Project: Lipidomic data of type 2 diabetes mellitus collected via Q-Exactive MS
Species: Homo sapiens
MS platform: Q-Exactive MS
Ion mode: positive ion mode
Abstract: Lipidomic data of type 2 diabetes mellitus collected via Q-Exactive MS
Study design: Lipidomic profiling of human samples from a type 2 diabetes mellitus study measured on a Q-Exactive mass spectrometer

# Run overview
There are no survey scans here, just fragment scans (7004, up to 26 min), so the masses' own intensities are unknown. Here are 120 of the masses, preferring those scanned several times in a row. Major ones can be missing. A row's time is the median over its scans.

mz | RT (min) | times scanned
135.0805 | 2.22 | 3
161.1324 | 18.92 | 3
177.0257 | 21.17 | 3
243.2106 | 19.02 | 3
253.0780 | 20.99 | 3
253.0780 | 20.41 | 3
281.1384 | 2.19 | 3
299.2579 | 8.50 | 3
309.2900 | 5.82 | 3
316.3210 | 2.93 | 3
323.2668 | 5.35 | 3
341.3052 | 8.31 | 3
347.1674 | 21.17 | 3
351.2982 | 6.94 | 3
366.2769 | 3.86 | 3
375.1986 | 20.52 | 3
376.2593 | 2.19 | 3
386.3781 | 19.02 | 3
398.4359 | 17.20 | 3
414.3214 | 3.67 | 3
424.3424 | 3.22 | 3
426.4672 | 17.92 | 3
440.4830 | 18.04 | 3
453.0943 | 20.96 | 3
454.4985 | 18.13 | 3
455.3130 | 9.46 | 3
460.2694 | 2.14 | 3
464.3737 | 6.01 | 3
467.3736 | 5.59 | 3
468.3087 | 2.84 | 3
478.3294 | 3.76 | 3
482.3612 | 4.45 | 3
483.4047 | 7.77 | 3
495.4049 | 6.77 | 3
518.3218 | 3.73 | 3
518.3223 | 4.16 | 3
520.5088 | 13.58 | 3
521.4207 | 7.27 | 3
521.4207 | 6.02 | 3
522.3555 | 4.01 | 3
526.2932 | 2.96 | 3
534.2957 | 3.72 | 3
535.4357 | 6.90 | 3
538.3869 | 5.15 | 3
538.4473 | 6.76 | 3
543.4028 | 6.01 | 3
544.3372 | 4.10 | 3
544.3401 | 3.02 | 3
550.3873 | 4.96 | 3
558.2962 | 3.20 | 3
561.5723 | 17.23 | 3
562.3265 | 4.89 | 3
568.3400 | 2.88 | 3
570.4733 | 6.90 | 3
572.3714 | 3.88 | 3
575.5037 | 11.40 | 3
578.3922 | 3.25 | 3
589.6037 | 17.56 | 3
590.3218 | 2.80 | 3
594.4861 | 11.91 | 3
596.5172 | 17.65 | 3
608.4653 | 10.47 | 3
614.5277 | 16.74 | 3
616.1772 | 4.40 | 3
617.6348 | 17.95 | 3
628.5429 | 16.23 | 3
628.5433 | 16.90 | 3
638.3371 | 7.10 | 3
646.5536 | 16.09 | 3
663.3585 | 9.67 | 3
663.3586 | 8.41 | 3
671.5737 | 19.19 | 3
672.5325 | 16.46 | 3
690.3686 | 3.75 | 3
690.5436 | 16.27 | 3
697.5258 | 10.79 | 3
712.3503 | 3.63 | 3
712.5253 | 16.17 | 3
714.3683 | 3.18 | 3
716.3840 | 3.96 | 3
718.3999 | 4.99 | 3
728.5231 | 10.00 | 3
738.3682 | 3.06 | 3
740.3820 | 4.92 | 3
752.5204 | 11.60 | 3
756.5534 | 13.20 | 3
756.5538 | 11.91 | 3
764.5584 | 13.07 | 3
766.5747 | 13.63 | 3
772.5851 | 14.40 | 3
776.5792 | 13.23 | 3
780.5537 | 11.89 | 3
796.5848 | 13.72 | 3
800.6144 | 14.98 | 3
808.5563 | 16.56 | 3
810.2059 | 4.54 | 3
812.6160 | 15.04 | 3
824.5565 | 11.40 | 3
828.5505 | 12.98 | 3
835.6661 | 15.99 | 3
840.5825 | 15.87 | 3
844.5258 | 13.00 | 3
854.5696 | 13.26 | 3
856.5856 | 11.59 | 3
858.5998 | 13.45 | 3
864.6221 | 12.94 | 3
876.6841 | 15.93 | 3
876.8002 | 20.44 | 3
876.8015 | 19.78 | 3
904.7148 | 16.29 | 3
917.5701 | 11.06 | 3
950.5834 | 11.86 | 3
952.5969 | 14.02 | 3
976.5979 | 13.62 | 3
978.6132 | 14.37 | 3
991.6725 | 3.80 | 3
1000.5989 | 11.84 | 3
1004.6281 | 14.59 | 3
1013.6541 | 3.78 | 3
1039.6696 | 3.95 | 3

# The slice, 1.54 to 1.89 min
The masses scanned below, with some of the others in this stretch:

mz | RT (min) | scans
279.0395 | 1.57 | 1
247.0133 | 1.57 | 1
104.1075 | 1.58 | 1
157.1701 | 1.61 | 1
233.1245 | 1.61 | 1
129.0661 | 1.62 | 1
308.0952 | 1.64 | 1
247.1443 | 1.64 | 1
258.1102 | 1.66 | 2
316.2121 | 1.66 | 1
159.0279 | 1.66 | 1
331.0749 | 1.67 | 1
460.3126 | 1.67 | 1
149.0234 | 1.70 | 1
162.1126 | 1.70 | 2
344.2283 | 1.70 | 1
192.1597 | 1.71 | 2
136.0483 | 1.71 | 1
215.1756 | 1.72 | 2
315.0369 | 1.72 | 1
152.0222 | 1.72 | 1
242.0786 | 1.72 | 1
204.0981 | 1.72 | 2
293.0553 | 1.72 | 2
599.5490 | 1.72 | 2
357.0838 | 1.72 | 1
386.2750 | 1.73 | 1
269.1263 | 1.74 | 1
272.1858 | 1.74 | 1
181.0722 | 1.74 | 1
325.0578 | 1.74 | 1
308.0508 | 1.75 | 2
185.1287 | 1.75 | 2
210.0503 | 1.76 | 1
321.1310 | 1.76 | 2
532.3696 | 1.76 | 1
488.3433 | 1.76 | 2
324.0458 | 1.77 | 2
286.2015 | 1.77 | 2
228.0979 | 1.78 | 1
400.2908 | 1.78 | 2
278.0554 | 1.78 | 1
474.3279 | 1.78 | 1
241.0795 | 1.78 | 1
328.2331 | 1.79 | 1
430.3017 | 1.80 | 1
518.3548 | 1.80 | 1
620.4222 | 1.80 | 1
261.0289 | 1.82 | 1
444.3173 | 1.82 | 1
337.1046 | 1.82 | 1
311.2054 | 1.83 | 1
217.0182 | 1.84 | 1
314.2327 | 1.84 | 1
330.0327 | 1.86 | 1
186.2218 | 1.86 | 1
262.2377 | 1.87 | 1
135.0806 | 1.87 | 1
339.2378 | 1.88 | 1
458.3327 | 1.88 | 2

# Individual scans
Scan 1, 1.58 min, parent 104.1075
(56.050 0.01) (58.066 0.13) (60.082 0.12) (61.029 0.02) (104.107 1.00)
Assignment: Choline, C[N+](C)(C)CCO; C5H14NO, [M]+. No standard was run. Likely class: Organonitrogen compounds.
Structure candidates for C5H14NO [M]+, most likely first: Choline, C[N+](C)(C)CCO 0.91; something else 0.09
Peak assignments: 56.050 C3H6N+; 58.066 C3H8N+ dimethyliminium; 60.082 C3H10N+ protonated trimethylamine; 104.107 precursor

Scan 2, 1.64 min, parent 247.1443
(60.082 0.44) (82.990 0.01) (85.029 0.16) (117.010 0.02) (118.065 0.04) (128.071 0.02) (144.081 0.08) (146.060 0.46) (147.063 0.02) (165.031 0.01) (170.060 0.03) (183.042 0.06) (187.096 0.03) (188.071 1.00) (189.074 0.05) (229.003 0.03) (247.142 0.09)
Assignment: [M+H]+ of Hypaphorine (C14H18N2O2); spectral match. C[N+](C)(C)C(Cc1c[nH]c2ccccc12)C(=O)[O-]. Compound class: Carboxylic acids and derivatives.
Peak assignments: 60.082 C3H10N+ protonated trimethylamine; 118.065 C8H8N+ (*c1c[nH]c2ccccc12); 144.081 C10H10N+; 146.060 C9H8NO+; 170.060 C11H8NO+; 188.071 C11H10NO2+

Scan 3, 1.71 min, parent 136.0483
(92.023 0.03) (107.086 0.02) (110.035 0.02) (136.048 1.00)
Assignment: C4H7N3NaO+; most likely C4H7N3O as [M+Na]+. No structure assigned.

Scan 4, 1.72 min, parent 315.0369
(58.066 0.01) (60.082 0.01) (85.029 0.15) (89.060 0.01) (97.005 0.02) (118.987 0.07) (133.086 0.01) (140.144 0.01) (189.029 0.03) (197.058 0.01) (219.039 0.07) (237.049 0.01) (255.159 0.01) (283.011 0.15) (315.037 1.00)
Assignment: C7H18NaO8P2+; most likely C7H18O8P2 as [M+Na]+. No structure assigned.
Peak assignments: 85.029 C4H5O2+; 89.060 C4H9O2+; 118.987 CH5NaO3P+; 189.029 C5H11NaO4P+; 197.058 C6H14O5P+; 219.039 C6H13NaO5P+; 315.037 precursor

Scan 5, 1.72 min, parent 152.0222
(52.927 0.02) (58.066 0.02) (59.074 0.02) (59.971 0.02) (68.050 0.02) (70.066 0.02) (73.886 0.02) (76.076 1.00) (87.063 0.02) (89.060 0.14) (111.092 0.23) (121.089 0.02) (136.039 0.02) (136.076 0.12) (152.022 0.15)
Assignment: Comes out with scan 3, and together they fit one molecule, C4H7N3O, as [M+Na]+ there and [M+K]+ here. So this ion is probably C4H7KN3O+.

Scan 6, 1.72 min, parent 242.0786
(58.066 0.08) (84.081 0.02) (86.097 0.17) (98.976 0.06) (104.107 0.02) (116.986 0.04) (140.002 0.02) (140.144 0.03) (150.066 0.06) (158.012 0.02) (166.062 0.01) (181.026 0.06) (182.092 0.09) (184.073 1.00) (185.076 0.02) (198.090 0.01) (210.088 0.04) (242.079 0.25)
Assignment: Tentative composition C7H17NO6P+. A better scan would help confirm this.
Structure candidates for C7H17NO6P [M+H]+, most likely first: C[N+](C)(C)CCOP(=O)(O)OCC(=O)O 0.24; something else 0.76
Peak assignments: 58.066 C3H8N+; 86.097 C5H12N+; 181.026 C5H10O5P+; 184.073 C5H15NO4P+; 242.079 precursor

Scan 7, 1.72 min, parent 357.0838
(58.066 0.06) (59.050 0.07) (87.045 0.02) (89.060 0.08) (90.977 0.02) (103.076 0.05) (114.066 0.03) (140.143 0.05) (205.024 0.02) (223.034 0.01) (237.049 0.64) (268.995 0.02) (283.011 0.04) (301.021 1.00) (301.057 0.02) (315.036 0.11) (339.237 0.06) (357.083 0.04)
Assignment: Losses from the precursor: C4H8 to 301.021. By mass alone: 89.060 C4H9O2+, 58.066 C3H8N+.

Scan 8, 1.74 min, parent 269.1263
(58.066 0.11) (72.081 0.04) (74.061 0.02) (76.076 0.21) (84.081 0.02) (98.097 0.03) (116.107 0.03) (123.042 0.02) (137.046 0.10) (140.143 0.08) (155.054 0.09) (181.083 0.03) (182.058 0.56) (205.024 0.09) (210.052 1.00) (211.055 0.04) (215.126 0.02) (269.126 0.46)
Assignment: The ion is C14H18N2NaO2+. Another ion of the same compound would help confirm this.

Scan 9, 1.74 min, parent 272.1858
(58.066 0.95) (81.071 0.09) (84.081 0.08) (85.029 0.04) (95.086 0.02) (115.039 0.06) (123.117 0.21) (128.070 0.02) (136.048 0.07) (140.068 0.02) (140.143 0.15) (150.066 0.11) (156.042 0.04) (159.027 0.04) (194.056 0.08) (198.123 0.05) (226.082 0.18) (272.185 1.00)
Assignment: C14H26NO4+; most likely C14H25NO4 as [M+H]+. No structure assigned. Likely class: Fatty Acyls.
Structure candidates for C14H25NO4 [M+H]+, most likely first: CC1(C)CC(OC(=O)CCCC(=O)O)CC(C)(C)N1 0.44; COC(=O)CCC(=O)OC1CC(C)(C)NC(C)(C)C1 0.16; CC(CC(=O)OC1CC(C)(C)NC(C)(C)C1)C(=O)O 0.06; something else 0.34
Peak assignments: 58.066 C3H8N+; 81.071 C6H9+; 84.081 C5H10N+; 85.029 C4H5O2+; 115.039 C5H7O3+; 123.117 C9H15+; 140.143 C9H18N+; 272.185 precursor

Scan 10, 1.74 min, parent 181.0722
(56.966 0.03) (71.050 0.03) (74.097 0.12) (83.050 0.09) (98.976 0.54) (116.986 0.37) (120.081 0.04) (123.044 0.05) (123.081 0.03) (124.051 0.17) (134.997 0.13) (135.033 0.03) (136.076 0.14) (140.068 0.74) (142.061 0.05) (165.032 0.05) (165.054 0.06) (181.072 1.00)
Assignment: The ion is C7H9N4O2+.

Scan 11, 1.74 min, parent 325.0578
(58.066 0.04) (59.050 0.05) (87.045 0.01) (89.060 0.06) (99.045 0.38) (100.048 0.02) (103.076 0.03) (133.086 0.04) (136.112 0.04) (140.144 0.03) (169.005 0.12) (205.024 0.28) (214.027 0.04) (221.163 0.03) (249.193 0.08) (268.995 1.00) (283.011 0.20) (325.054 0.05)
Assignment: Losses from the precursor: C3H6 to 283.011, C4H8 to 268.995. By mass alone: 99.045 C5H7O2+, 89.060 C4H9O2+.

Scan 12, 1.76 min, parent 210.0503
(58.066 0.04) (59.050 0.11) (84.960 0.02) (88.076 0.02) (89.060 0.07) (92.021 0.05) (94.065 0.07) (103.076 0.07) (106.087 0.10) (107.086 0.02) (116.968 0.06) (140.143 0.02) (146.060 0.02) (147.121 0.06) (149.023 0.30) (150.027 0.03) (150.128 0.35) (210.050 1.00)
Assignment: By mass alone: 89.060 C4H9O2+, 58.066 C3H8N+. Possible markers: 89.060 (polyethylene glycol unit).

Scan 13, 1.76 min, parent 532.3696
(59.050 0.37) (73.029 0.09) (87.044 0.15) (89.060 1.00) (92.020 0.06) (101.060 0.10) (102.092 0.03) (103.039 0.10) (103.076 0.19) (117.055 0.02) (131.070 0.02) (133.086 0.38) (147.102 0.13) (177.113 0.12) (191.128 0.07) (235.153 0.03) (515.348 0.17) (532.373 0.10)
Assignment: C24H54NO11+; most likely C24H50O11 as [M+NH4]+. No structure assigned. Likely class: Organooxygen compounds.
Structure candidates for C24H50O11 [M+NH4]+, most likely first: COCCOCCOCCOCCOCCOCCOCCOCCOCCOCCOC(C)C 0.17; something else 0.83
Peak assignments: 59.050 C3H7O+; 73.029 C3H5O2+; 87.044 C4H7O2+; 89.060 C4H9O2+; 101.060 C5H9O2+; 103.039 C4H7O3+; 103.076 C5H11O2+; 133.086 C6H13O3+; 147.102 C7H15O3+; 177.113 C8H17O4+; 191.128 C9H19O4+; 532.373 precursor

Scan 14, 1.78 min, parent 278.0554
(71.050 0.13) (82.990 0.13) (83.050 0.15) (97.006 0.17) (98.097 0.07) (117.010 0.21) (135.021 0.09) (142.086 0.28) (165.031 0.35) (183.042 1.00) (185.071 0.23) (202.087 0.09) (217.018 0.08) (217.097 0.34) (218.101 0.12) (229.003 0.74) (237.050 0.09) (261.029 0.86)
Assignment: Tentative composition C6H18NO7P2+.

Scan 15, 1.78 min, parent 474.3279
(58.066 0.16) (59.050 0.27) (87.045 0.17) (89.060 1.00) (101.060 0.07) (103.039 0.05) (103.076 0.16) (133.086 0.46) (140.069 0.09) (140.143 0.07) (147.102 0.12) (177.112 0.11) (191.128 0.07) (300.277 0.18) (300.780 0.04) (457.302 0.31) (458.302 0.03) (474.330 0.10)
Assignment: C21H48NO10+; most likely C21H44O10 as [M+NH4]+. No structure assigned. Likely class: Organooxygen compounds.
Peak assignments: 59.050 C3H7O+; 87.045 C4H7O2+; 89.060 C4H9O2+; 101.060 C5H9O2+; 103.039 C4H7O3+; 103.076 C5H11O2+; 133.086 C6H13O3+; 147.102 C7H15O3+; 177.112 C8H17O4+; 191.128 C9H19O4+; 457.302 C21H45O10+; 474.330 precursor

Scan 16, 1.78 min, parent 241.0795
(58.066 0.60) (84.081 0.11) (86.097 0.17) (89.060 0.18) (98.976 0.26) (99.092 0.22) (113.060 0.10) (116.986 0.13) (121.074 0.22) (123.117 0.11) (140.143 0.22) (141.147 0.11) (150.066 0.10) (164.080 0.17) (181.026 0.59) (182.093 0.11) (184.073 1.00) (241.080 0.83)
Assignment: By mass alone: 150.066 C7H8N3O+, 113.060 C6H9O2+, 99.092 C5H11N2+, 89.060 C4H9O2+, 86.097 C5H12N+, 84.081 C5H10N+. Possible markers: 89.060 (polyethylene glycol unit).

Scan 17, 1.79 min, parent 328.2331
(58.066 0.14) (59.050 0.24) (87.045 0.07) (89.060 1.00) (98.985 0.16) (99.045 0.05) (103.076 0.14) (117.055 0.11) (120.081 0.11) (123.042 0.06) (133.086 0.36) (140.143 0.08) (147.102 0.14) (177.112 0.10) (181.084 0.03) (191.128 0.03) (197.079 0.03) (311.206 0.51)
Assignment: [M+NH4]+ of C14H30O7; best candidate, uncertain: COCCOCCOCCOCCOCCOCCOC. Likely class: Organooxygen compounds.
Structure candidates for C14H30O7 [M+NH4]+, most likely first: COCCOCCOCCOCCOCCOCCOC 0.57; something else 0.43
Peak assignments: 59.050 C3H7O+; 87.045 C4H7O2+; 89.060 C4H9O2+; 99.045 C5H7O2+; 103.076 C5H11O2+; 117.055 C5H9O3+; 133.086 C6H13O3+; 147.102 C7H15O3+; 177.112 C8H17O4+

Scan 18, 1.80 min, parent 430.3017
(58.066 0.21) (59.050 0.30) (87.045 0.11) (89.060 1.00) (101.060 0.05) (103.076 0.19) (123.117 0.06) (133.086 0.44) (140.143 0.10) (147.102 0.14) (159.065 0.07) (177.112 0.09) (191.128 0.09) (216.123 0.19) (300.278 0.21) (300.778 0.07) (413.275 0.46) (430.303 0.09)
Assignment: The ion is C19H44NO9+. Likely class: Organooxygen compounds.
Peak assignments: 59.050 C3H7O+; 87.045 C4H7O2+; 89.060 C4H9O2+; 101.060 C5H9O2+; 103.076 C5H11O2+; 123.117 C9H15+; 133.086 C6H13O3+; 147.102 C7H15O3+; 159.065 C7H11O4+; 177.112 C8H17O4+; 191.128 C9H19O4+; 430.303 precursor

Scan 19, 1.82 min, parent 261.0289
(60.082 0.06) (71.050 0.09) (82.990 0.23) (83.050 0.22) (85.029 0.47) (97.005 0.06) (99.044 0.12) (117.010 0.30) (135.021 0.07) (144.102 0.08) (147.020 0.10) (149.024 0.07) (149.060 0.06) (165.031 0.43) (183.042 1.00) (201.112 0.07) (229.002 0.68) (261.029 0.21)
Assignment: Reads as calcium adduct ion (CaC8H13O7+).

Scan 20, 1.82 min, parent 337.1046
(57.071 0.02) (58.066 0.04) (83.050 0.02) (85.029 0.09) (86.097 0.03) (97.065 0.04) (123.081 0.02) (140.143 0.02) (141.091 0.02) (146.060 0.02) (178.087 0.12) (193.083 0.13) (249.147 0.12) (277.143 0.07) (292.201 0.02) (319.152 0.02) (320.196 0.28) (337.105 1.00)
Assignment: Tentative composition C18H18NaO5+. This spectrum alone may not be enough to confirm it.

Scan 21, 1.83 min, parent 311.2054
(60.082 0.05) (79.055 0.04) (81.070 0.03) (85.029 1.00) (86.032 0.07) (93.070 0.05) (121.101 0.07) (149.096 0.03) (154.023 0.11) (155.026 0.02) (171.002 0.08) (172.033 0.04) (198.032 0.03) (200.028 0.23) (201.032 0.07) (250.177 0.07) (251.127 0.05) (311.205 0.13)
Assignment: Elutes with scan 17, and together they fit one molecule, C14H30O7, as [M+NH4]+ there and [M+H]+ here. From this scan alone: By mass alone: 121.101 C9H13+, 93.070 C7H9+, 85.029 C4H5O2+. Possible markers: 85.029 (the acylcarnitine marker).

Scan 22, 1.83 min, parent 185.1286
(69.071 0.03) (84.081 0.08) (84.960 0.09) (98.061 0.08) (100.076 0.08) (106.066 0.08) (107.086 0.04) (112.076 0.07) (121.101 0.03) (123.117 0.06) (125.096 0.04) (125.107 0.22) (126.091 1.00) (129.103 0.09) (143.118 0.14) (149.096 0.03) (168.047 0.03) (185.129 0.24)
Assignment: [M+H]+ of C9H16N2O2, probably N-[3-(2-oxopyrrolidin-1-yl)propyl]acetamide, CC(=O)NCCCN1CCCC1=O.
Structure candidates for C9H16N2O2 [M+H]+, most likely first: N-[3-(2-oxopyrrolidin-1-yl)propyl]acetamide, CC(=O)NCCCN1CCCC1=O 0.74; something else 0.26
Peak assignments: 84.081 C5H10N+; 98.061 C5H8NO+; 100.076 C5H10NO+; 106.066 C7H8N+; 112.076 C6H10NO+ (*CCN1CCCC1=O); 125.096 C8H13O+; 125.107 C7H13N2+; 126.091 C7H12NO+ (*CCCN1CCCC1=O); 129.103 C6H13N2O+; 143.118 C7H15N2O+; 185.129 precursor

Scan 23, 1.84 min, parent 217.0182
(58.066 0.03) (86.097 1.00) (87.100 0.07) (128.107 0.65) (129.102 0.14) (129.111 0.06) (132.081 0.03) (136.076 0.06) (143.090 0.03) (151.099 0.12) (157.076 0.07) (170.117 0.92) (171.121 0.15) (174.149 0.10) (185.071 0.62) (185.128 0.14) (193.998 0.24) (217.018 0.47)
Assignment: Not annotated.

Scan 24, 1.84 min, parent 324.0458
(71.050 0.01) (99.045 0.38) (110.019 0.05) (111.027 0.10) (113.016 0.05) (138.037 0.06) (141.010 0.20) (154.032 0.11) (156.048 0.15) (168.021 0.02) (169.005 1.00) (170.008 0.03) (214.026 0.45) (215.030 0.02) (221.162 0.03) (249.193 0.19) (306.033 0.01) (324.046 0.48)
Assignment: Tentative composition C15H15ClNO3S+.
Structure candidates for C15H14ClNO3S [M+H]+, most likely first: O=C(O)C(c1ccc(Cl)cc1)[N+]1([O-])CCc2sccc2C1 (in silico) 0.09; O=C(O)C(c1ccccc1Cl)[N+]1([O-])CCc2sccc2C1 (in silico) 0.05; something else 0.86
Peak assignments: 99.045 C5H7O2+; 111.027 C6H7S+; 113.016 C6H6Cl+; 138.037 C7H8NS+; 141.010 C7H6ClO+; 154.032 C7H8NOS+; 156.048 C7H10NOS+; 169.005 C8H6ClO2+; 214.026 C9H9ClNO3+; 324.046 precursor

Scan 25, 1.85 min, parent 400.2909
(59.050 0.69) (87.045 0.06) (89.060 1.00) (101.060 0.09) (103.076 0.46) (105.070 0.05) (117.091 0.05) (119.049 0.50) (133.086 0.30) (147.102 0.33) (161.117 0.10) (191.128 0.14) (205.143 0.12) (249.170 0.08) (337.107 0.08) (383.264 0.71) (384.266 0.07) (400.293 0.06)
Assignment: C18H42NO8+; most likely C18H38O8 as [M+NH4]+. No structure assigned. Likely class: Organooxygen compounds.
Peak assignments: 59.050 C3H7O+; 87.045 C4H7O2+; 89.060 C4H9O2+; 101.060 C5H9O2+; 103.076 C5H11O2+; 105.070 C8H9+; 117.091 C6H13O2+; 119.049 C8H7O+; 133.086 C6H13O3+; 147.102 C7H15O3+; 161.117 C8H17O3+; 191.128 C9H19O4+; 205.143 C10H21O4+; 400.293 precursor

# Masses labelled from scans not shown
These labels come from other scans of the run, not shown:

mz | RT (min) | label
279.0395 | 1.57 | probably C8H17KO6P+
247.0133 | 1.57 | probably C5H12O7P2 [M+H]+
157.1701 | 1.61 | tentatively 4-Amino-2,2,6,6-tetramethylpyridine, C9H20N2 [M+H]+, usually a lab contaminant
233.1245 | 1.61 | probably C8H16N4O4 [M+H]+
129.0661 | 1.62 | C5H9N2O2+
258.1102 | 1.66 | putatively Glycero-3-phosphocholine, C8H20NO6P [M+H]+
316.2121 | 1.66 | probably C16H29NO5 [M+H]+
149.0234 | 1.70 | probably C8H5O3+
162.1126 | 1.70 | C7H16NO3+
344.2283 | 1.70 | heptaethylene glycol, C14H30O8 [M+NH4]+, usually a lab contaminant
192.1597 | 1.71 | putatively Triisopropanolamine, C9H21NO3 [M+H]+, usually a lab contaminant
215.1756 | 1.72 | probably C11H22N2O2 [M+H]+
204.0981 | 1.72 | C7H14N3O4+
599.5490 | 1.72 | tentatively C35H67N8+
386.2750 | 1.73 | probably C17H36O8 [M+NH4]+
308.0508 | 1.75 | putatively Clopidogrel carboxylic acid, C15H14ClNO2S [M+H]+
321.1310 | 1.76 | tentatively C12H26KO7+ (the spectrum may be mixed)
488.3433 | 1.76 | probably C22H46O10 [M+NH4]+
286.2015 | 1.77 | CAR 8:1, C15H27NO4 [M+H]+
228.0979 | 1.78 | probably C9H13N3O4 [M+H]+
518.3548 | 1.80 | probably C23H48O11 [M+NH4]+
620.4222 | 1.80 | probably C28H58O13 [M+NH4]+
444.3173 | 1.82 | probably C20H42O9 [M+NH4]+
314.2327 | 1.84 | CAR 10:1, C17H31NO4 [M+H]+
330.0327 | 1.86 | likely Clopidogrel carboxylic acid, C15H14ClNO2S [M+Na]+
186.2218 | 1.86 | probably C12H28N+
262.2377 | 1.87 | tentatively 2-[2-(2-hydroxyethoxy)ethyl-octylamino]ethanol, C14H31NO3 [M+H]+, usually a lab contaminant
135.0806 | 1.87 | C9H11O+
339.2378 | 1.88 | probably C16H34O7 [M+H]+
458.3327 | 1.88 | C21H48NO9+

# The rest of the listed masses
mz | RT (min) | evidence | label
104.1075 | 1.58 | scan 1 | Choline, C5H14NO [M]+
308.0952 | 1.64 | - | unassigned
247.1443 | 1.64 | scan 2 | putatively Hypaphorine, C14H18N2O2 [M+H]+
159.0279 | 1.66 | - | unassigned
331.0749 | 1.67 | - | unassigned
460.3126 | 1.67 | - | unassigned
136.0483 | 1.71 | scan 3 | probably C4H7N3O [M+Na]+
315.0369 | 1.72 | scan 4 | probably C7H18O8P2 [M+Na]+
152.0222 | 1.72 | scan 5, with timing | probably [M+K]+ of the molecule that gives 136.0483 (C4H7N3O)
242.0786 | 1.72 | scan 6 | tentatively C7H17NO6P+
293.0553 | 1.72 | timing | probably [M+H]+ of the molecule that gives 315.0369 (C7H18O8P2)
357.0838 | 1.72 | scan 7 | unassigned
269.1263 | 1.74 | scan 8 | probably C14H18N2NaO2+
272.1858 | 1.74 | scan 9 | probably C14H25NO4 [M+H]+
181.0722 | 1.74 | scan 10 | probably C7H9N4O2+
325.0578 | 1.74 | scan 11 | unassigned
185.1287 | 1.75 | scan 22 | likely N-[3-(2-oxopyrrolidin-1-yl)propyl]acetamide, C9H16N2O2 [M+H]+
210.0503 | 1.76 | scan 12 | unassigned
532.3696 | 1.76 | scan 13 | probably C24H50O11 [M+NH4]+
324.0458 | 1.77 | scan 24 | tentatively C15H15ClNO3S+
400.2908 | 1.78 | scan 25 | probably C18H38O8 [M+NH4]+
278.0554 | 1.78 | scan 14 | tentatively C6H18NO7P2+
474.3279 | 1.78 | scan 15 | probably C21H44O10 [M+NH4]+
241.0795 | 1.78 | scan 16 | unassigned
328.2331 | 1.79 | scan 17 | tentatively COCCOCCOCCOCCOCCOCCOC, C14H30O7 [M+NH4]+, usually a lab contaminant
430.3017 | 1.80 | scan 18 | C19H44NO9+
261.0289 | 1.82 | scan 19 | probably a calcium adduct ion
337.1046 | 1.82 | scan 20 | tentatively C18H18NaO5+
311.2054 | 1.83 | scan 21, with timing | probably [M+H]+ of the molecule that gives 328.2331 (tentatively COCCOCCOCCOCCOCCOCCOC), usually a lab contaminant
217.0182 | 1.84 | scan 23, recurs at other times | unassigned (perhaps background, or a peak's tail)

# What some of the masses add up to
- At 1.71 min, 2 masses probably come from one molecule, C4H7N3O: 136.0483 [M+Na]+ and 152.0222 [M+K]+.
- At 1.72 min, 2 masses probably come from one molecule, C7H18O8P2: 315.0369 [M+Na]+ and 293.0553 [M+H]+.
- At 1.79 min, 2 masses probably come from one molecule, tentatively COCCOCCOCCOCCOCCOCCOC (C14H30O7), usually a lab contaminant: 328.2331 [M+NH4]+ and 311.2054 [M+H]+.